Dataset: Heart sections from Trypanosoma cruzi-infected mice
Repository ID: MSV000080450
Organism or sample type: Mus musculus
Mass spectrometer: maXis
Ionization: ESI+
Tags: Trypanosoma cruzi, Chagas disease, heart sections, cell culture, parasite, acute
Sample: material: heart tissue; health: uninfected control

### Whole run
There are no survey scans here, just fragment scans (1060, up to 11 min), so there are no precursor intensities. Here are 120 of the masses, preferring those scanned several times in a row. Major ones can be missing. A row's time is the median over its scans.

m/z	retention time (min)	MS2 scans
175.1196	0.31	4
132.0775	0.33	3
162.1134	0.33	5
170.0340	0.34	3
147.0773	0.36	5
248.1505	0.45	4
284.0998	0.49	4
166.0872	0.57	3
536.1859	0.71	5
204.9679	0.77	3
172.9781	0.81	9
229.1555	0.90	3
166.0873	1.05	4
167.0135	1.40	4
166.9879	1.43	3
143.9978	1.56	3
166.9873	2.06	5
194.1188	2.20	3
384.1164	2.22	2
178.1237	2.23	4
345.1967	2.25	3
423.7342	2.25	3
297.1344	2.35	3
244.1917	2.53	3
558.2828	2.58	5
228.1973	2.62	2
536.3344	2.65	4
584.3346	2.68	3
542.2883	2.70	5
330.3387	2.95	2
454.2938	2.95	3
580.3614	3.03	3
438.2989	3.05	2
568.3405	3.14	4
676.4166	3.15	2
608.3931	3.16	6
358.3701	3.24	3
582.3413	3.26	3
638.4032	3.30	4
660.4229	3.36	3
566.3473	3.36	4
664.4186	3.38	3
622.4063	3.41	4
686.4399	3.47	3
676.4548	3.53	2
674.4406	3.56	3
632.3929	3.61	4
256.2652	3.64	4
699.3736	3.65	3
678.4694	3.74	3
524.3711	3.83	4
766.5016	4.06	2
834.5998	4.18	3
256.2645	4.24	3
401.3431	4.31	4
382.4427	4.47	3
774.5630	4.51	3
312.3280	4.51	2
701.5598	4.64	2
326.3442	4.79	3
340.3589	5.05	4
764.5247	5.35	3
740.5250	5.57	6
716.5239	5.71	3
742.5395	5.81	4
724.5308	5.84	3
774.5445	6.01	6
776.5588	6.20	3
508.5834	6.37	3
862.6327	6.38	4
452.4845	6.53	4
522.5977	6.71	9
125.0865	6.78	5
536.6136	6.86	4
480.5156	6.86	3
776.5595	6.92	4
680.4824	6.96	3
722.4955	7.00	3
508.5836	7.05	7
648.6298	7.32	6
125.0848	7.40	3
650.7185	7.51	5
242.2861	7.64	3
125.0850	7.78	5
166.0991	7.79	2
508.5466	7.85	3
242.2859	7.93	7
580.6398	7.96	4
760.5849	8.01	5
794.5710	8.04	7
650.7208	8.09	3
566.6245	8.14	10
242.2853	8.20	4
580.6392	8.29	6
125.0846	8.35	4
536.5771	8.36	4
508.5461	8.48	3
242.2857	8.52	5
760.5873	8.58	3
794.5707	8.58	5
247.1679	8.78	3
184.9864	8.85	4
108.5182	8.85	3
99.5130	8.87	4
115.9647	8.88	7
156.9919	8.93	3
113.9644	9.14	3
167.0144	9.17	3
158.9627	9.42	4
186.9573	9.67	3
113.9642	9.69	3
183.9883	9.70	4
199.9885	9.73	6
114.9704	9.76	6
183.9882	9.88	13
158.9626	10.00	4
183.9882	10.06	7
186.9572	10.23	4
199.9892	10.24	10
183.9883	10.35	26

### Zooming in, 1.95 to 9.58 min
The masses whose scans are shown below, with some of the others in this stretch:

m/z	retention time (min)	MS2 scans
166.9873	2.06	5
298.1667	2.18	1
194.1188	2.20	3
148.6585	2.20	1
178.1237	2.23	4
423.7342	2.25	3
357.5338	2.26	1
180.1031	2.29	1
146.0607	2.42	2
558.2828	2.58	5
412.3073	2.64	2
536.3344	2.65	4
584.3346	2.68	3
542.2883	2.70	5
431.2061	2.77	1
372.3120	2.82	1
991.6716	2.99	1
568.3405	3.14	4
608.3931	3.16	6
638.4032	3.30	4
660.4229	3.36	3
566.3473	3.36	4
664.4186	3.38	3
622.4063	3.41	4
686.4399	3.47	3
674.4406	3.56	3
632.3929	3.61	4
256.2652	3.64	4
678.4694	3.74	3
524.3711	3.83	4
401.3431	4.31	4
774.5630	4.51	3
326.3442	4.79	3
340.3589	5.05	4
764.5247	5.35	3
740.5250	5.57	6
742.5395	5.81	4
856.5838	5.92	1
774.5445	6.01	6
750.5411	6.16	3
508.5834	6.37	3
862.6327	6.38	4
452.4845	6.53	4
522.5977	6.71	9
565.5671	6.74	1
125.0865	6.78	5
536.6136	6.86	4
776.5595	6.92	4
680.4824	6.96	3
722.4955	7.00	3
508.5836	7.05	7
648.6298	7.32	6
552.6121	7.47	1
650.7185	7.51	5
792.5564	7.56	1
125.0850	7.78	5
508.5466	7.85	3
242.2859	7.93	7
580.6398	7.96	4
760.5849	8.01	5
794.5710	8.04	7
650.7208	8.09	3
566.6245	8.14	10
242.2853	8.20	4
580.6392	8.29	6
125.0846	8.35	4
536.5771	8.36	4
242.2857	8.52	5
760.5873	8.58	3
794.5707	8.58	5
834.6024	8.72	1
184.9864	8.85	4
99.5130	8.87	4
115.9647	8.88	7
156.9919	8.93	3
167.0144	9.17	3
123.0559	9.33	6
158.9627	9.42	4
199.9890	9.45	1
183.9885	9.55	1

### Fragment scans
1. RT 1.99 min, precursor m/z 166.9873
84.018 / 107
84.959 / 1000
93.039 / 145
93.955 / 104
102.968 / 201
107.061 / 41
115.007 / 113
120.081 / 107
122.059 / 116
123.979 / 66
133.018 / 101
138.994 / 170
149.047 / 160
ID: Likely inorganic or metal-containing ion. Confidence 0.80.

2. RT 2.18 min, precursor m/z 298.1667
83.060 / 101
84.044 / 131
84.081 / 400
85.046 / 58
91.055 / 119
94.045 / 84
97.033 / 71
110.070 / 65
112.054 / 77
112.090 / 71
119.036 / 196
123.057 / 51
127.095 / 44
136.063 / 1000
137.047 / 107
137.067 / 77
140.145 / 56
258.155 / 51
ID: Low-mass fragments fit 140.145 C9H18N+, 84.081 C5H10N+. Possible markers: 84.081 (lysine or pipecolate immonium). No formula scored well. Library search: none.

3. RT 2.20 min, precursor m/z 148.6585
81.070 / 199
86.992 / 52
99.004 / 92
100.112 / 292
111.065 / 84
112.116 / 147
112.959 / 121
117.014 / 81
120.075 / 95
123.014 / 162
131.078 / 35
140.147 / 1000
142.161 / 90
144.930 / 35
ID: No formula scored well. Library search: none.

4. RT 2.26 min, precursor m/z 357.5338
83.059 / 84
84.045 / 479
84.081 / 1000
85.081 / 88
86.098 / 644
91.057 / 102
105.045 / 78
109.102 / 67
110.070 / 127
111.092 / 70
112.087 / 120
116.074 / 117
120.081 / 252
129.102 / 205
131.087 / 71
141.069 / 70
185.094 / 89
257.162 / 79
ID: Low-mass fragments fit 86.098 C5H12N+, 84.081 C5H10N+, 84.045 C4H6NO+. Possible markers: 86.098 (leucine or isoleucine immonium), 84.081 (lysine or pipecolate immonium), 84.045 (glutamate or glutamine fragment). No formula scored well. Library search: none.

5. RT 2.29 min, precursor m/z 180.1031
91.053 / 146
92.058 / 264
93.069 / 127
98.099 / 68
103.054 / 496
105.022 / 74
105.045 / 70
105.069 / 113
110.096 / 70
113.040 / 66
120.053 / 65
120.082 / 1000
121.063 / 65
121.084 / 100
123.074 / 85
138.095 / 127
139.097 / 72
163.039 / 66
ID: Likely formula C10H13NO2 ([M+H]+, ion C10H14NO2+). Confidence 0.90.
Peaks: 91.053 = C7H7+ loss of C3H7NO2 | 93.069 = C7H9+ loss of C3H5NO2 | 98.099 = C6H12N+ loss of C4H2O2 | 103.054 = C8H7+ loss of C2H7NO2 | 105.069 = C8H9+ loss of C2H5NO2 | 110.096 = C7H12N+ loss of C3H2O2 | 113.040 = C9H5+ | 120.082 = C8H10N+ loss of C2H4O2
Chance of each structure for C10H13NO2 [M+H]+: 0.07 Methyl l-phenylalaninate, COC(=O)C(N)Cc1ccccc1 | 0.07 1-acetyl-5,6,7,7a-tetrahydro-4H-indol-2-one, CC(=O)N1C(=O)C=C2CCCCC21 | 0.86 something else

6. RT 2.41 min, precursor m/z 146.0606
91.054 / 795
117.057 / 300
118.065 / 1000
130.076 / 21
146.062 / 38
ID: The ion is C9H8NO+. Confidence 1.00.
Peaks: 91.054 = C7H7+ loss of C2HNO | 118.065 = C8H8N+ loss of CO | 146.062 = C9H8NO+ precursor

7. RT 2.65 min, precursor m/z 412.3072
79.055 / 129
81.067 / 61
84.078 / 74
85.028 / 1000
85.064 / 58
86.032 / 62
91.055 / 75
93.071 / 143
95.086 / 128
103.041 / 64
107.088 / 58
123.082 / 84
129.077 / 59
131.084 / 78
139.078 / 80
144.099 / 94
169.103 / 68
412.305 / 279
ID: The ion is C23H42NO5+. Confidence 0.97.
Peaks: 79.055 = C6H7+ | 85.028 = C4H5O2+ | 85.064 = C5H9O+ | 91.055 = C7H7+ | 93.071 = C7H9+ | 95.086 = C7H11+ | 103.041 = C4H7O3+ | 123.082 = C8H11O+ | 169.103 = C13H13+ | 412.305 = C23H42NO5+ precursor

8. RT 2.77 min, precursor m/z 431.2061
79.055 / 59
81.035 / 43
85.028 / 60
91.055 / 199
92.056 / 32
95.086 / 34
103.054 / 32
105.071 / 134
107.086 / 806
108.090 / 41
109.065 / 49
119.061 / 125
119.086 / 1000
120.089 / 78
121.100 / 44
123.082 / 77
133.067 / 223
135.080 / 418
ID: The ion is C24H31O7+. Confidence 0.98.
Peaks: 79.055 = C6H7+ | 81.035 = C5H5O+ | 85.028 = C4H5O2+ | 91.055 = C7H7+ | 105.071 = C8H9+ | 107.086 = C8H11+ | 109.065 = C7H9O+ | 119.086 = C9H11+ | 121.100 = C9H13+ | 123.082 = C8H11O+ | 133.067 = C9H9O+ | 135.080 = C9H11O+

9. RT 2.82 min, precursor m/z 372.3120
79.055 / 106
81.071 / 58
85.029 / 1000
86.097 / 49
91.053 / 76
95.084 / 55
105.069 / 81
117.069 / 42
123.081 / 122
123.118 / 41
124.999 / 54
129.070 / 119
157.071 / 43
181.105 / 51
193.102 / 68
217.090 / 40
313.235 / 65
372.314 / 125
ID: The ion is C21H42NO4+. Confidence 0.95.
Peaks: 79.055 = C6H7+ | 81.071 = C6H9+ | 85.029 = C4H5O2+ | 86.097 = C5H12N+ | 91.053 = C7H7+ | 95.084 = C7H11+ | 105.069 = C8H9+ | 117.069 = C9H9+ | 123.081 = C8H11O+ | 123.118 = C9H15+ | 129.070 = C10H9+ | 313.235 = C18H33O4+ loss of C3H9N | 372.314 = C21H42NO4+ precursor

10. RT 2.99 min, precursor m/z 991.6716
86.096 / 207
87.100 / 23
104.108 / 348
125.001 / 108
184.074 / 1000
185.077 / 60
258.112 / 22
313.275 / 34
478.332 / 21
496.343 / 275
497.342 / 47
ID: The ion is C48H101N2O14P2+. Confidence 0.98.
Peaks: 86.096 = C5H12N+ | 104.108 = C5H14NO+

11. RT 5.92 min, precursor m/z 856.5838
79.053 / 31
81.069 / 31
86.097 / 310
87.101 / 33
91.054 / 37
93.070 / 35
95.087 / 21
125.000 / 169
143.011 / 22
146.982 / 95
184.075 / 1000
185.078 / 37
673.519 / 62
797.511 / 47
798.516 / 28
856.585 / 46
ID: The ion is C48H84NNaO8P+. This ion alone may not settle the call. Confidence 0.93.
Peaks: 86.097 = C5H12N+ | 146.982 = C2H5NaO4P+ | 797.511 = C45H75NaO8P+ loss of C3H9N | 856.585 = C48H84NNaO8P+ precursor

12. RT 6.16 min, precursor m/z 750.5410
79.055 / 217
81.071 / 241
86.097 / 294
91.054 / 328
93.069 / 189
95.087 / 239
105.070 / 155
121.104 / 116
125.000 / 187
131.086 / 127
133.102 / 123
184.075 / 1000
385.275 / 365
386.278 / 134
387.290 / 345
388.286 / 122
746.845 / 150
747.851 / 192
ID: Ion formula probably C43H77NO7P+. Confidence 0.64.
Peaks: 79.055 = C6H7+ | 81.071 = C6H9+ | 86.097 = C5H12N+ | 91.054 = C7H7+ | 93.069 = C7H9+ | 95.087 = C7H11+ | 105.070 = C8H9+ | 131.086 = C10H11+ | 133.102 = C10H13+ | 387.290 = C25H39O3+ | 388.286 = C24H38NO3+

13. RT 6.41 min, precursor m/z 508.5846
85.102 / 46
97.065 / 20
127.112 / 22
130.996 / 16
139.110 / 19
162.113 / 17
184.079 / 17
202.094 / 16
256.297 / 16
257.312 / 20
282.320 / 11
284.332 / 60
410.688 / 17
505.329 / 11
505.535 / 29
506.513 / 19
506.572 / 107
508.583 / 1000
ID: Ion formula probably C35H74N+. A better scan would help confirm this.

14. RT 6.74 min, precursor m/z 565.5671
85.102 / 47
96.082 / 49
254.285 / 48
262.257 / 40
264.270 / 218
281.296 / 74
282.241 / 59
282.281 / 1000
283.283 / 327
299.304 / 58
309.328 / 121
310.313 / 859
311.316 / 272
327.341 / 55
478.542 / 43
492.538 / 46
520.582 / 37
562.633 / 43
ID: Likely formula C36H72N2O2 ([M+H]+, ion C36H73N2O2+). Confidence 0.95.
Peaks: 85.102 = C6H13+ | 96.082 = C6H10N+ | 254.285 = C17H36N+ | 264.270 = C18H34N+ | 281.296 = C18H37N2+ | 282.241 = C17H32NO2+ | 282.281 = C18H36NO+ | 299.304 = C18H39N2O+ | 309.328 = C20H41N2+ | 310.313 = C20H40NO+ | 327.341 = C20H43N2O+
Chance of each structure for C36H72N2O2 [M+H]+: 0.58 N-[2-(hexadecanoylamino)ethyl]octadecanamide, CCCCCCCCCCCCCCCCCC(=O)NCCNC(=O)CCCCCCCCCCCCCCC | 0.42 something else

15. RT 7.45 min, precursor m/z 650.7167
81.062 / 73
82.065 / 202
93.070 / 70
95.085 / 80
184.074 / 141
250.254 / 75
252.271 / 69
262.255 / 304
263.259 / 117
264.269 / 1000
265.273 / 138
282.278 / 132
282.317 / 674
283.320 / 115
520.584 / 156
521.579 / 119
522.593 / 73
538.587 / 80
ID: Ion formula probably C44H92NO+.

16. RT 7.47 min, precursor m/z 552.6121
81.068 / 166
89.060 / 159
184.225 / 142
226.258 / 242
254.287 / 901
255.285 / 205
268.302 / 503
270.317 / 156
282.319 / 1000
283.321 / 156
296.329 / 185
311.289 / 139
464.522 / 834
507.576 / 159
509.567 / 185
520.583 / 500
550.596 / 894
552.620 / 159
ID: Ion formula probably C37H78NO+. A better scan would help confirm this. Confidence 0.59.
Peaks: 81.068 = C6H9+ | 254.287 = C17H36N+ | 268.302 = C18H38N+ | 270.317 = C18H40N+ | 282.319 = C19H40N+ | 296.329 = C20H42N+ | 464.522 = C32H66N+ loss of C5H12O | 509.567 = C35H73O+ loss of C2H5N | 520.583 = C36H74N+ loss of CH4O

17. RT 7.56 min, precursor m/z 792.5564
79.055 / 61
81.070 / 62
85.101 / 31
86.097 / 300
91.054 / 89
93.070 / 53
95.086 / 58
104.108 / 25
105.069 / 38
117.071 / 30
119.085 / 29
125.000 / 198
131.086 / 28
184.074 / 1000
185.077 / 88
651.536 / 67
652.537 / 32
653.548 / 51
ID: Level 4: C45H79NO8P+.
Peaks: 79.055 = C6H7+ | 81.070 = C6H9+ | 86.097 = C5H12N+ | 91.054 = C7H7+ | 93.070 = C7H9+ | 95.086 = C7H11+ | 651.536 = C43H71O4+

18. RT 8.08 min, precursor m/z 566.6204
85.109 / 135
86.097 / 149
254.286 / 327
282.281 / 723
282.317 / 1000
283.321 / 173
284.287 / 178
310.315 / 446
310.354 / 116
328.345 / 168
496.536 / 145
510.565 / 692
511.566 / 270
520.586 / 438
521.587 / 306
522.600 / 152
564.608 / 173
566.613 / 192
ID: Ion formula probably C38H80NO+. A better scan would help confirm this. Confidence 0.60.
Peaks: 86.097 = C5H12N+ | 254.286 = C17H36N+ | 282.317 = C19H40N+ | 510.565 = C34H72NO+ loss of C4H8 | 520.586 = C36H74N+ loss of C2H6O | 522.600 = C36H76N+ loss of C2H4O

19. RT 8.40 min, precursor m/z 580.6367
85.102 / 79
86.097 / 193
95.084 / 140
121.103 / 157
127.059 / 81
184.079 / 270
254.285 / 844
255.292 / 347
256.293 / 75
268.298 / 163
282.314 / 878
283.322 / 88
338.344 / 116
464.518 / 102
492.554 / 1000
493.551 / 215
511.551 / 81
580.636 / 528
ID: The ion is C39H82NO+. Confidence 1.00.
Peaks: 85.102 = C6H13+ | 86.097 = C5H12N+ | 254.285 = C17H36N+ | 268.298 = C18H38N+ | 282.314 = C19H40N+ | 464.518 = C32H66N+ | 492.554 = C34H70N+ loss of C5H12O | 580.636 = C39H82NO+ precursor

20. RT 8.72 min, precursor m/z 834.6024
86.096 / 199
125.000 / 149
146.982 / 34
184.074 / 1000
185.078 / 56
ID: Lipid PC 40:6 (C48H84NO8P, [M+H]+); chains and positions are not fixed. Confidence 0.97.
Peaks: 86.096 = C5H12N+

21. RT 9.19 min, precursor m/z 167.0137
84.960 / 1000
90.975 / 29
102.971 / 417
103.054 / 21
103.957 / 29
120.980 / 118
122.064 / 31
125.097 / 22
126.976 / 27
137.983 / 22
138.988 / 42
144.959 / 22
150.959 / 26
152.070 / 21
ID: Likely inorganic or metal-containing ion. Confidence 0.80.

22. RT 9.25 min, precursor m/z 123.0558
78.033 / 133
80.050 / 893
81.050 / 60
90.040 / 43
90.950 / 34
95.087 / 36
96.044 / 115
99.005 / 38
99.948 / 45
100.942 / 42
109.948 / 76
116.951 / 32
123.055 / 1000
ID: Likely Nicotinamide, NC(=O)c1cccnc1 (C6H6N2O, [M+H]+). A better scan would help confirm this. Confidence 0.88.
Peaks: 78.033 = C5H4N+ loss of CH3NO | 80.050 = C5H6N+ loss of HNCO | 96.044 = C5H6NO+ loss of HCN | 123.055 = C6H7N2O+ precursor
Chance of each structure for C6H6N2O [M+H]+: 0.88 Nicotinamide, NC(=O)c1cccnc1 | 0.12 something else

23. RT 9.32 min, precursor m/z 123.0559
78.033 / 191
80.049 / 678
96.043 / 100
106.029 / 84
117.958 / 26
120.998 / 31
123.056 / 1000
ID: Likely Nicotinamide, NC(=O)c1cccnc1 (C6H6N2O, [M+H]+). Confidence 0.89. Class: Pyridines and derivatives.
Peaks: 78.033 = C5H4N+ loss of CH3NO | 80.049 = C5H6N+ loss of HNCO | 96.043 = C5H6NO+ loss of HCN | 106.029 = C6H4NO+ loss of NH3 | 123.056 = C6H7N2O+ precursor
Chance of each structure for C6H6N2O [M+H]+: 0.89 Nicotinamide, NC(=O)c1cccnc1 | 0.11 something else

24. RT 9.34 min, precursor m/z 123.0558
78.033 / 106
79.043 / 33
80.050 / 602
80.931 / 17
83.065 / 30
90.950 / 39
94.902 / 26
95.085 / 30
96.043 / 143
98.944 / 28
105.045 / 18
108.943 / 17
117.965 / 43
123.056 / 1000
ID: Likely Nicotinamide, NC(=O)c1cccnc1 (C6H6N2O, [M+H]+). A better scan would help confirm this. Confidence 0.85.
Peaks: 78.033 = C5H4N+ loss of CH3NO | 80.050 = C5H6N+ loss of HNCO | 96.043 = C5H6NO+ loss of HCN | 123.056 = C6H7N2O+ precursor
Chance of each structure for C6H6N2O [M+H]+: 0.85 Nicotinamide, NC(=O)c1cccnc1 | 0.15 something else

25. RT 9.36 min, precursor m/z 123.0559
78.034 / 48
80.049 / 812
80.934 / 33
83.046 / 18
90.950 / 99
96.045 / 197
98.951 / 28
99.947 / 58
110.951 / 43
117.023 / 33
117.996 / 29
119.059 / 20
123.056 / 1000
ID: Likely Nicotinamide, NC(=O)c1cccnc1 (C6H6N2O, [M+H]+). Confidence 0.85. Class: Pyridines and derivatives. A better scan would help confirm this.
Peaks: 78.034 = C5H4N+ loss of CH3NO | 80.049 = C5H6N+ loss of HNCO | 96.045 = C5H6NO+ loss of HCN | 123.056 = C6H7N2O+ precursor
Chance of each structure for C6H6N2O [M+H]+: 0.85 Nicotinamide, NC(=O)c1cccnc1 | 0.15 something else

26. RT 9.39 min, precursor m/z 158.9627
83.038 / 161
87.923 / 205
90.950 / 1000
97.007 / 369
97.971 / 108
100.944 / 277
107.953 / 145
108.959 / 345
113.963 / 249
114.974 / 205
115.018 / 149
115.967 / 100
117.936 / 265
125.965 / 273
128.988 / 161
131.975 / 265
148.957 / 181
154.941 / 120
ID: Likely salt cluster ion. Confidence 0.80.

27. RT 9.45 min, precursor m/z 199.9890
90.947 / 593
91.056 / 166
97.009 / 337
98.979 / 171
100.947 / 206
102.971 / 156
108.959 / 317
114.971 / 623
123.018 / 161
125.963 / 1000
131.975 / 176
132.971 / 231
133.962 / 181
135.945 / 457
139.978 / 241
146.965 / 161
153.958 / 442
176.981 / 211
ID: Likely inorganic or metal-containing ion. A better scan would help confirm this. Confidence 0.77.

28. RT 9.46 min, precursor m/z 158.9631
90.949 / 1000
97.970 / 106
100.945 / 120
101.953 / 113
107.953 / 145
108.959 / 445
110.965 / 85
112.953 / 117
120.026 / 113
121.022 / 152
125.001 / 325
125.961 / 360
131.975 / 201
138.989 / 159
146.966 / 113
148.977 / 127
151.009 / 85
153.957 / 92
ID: Likely salt cluster ion. Confidence 0.80.

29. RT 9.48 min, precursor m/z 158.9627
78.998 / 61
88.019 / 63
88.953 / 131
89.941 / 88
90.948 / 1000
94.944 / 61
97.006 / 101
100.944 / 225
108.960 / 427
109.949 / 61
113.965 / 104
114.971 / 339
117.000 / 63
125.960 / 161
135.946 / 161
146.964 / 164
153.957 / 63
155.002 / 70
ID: Likely salt cluster ion. Confidence 0.80.

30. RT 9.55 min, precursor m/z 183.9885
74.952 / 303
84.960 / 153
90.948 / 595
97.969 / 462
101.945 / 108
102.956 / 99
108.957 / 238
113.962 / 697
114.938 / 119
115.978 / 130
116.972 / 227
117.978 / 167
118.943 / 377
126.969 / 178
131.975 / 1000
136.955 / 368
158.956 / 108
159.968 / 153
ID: Likely inorganic or metal-containing ion. Confidence 0.80.

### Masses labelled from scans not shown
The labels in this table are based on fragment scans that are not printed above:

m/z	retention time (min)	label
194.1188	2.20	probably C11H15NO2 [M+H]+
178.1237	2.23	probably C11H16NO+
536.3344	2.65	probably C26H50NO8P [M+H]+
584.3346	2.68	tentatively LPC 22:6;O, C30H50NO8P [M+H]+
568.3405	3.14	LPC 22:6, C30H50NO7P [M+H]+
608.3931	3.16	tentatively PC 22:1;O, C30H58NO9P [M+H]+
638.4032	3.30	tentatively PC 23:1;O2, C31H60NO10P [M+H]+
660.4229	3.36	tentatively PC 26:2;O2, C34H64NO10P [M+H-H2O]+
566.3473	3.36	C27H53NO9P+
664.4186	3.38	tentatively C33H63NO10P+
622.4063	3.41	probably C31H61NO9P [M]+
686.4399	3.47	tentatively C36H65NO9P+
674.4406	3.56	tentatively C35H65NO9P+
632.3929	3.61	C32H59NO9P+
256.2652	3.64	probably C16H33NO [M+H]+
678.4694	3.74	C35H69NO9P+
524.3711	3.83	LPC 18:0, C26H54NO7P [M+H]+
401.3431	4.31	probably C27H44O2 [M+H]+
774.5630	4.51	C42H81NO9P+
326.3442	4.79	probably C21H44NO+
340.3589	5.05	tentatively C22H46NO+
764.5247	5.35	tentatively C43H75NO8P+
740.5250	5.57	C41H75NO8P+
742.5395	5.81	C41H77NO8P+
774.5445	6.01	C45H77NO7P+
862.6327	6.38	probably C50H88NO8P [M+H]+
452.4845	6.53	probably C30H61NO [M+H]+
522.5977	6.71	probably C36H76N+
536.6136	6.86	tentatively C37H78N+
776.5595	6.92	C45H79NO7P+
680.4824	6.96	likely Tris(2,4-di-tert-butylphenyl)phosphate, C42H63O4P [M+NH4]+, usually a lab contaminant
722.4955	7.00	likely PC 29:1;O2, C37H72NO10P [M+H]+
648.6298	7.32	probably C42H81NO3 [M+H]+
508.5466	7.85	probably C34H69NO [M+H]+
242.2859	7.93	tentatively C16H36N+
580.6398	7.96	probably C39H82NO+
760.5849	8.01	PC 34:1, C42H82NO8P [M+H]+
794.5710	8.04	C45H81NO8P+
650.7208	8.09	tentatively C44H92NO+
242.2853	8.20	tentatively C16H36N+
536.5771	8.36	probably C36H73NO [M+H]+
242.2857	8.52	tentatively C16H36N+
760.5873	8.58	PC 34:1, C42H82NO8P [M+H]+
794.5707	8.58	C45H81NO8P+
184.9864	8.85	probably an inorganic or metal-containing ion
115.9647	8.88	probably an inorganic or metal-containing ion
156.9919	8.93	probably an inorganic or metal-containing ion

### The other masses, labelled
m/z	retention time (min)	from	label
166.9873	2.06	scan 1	probably an inorganic or metal-containing ion
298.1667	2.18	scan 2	no label
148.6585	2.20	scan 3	no label
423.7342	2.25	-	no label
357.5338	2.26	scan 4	no label
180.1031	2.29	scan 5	probably C10H13NO2 [M+H]+
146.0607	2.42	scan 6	C9H8NO+
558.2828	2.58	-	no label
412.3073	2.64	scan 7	C23H42NO5+
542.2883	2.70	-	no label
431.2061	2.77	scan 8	C24H31O7+
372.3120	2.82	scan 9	C21H42NO4+
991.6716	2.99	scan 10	C48H101N2O14P2+
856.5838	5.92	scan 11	probably C48H84NNaO8P+
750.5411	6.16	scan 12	tentatively C43H77NO7P+
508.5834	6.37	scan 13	tentatively C35H74N+
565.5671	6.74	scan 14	probably C36H72N2O2 [M+H]+
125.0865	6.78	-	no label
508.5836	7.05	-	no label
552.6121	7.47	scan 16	tentatively C37H78NO+
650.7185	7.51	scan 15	tentatively C44H92NO+
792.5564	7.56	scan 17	C45H79NO8P+
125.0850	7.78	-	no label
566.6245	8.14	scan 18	tentatively C38H80NO+
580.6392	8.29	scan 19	C39H82NO+
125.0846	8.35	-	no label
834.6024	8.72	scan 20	PC 40:6, C48H84NO8P [M+H]+
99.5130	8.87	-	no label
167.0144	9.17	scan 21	probably an inorganic or metal-containing ion
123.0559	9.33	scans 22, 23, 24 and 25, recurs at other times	likely Nicotinamide, C6H6N2O [M+H]+ (perhaps background, or a peak's tail)
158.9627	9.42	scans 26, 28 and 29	probably a salt cluster ion
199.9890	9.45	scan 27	probably an inorganic or metal-containing ion
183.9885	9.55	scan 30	probably an inorganic or metal-containing ion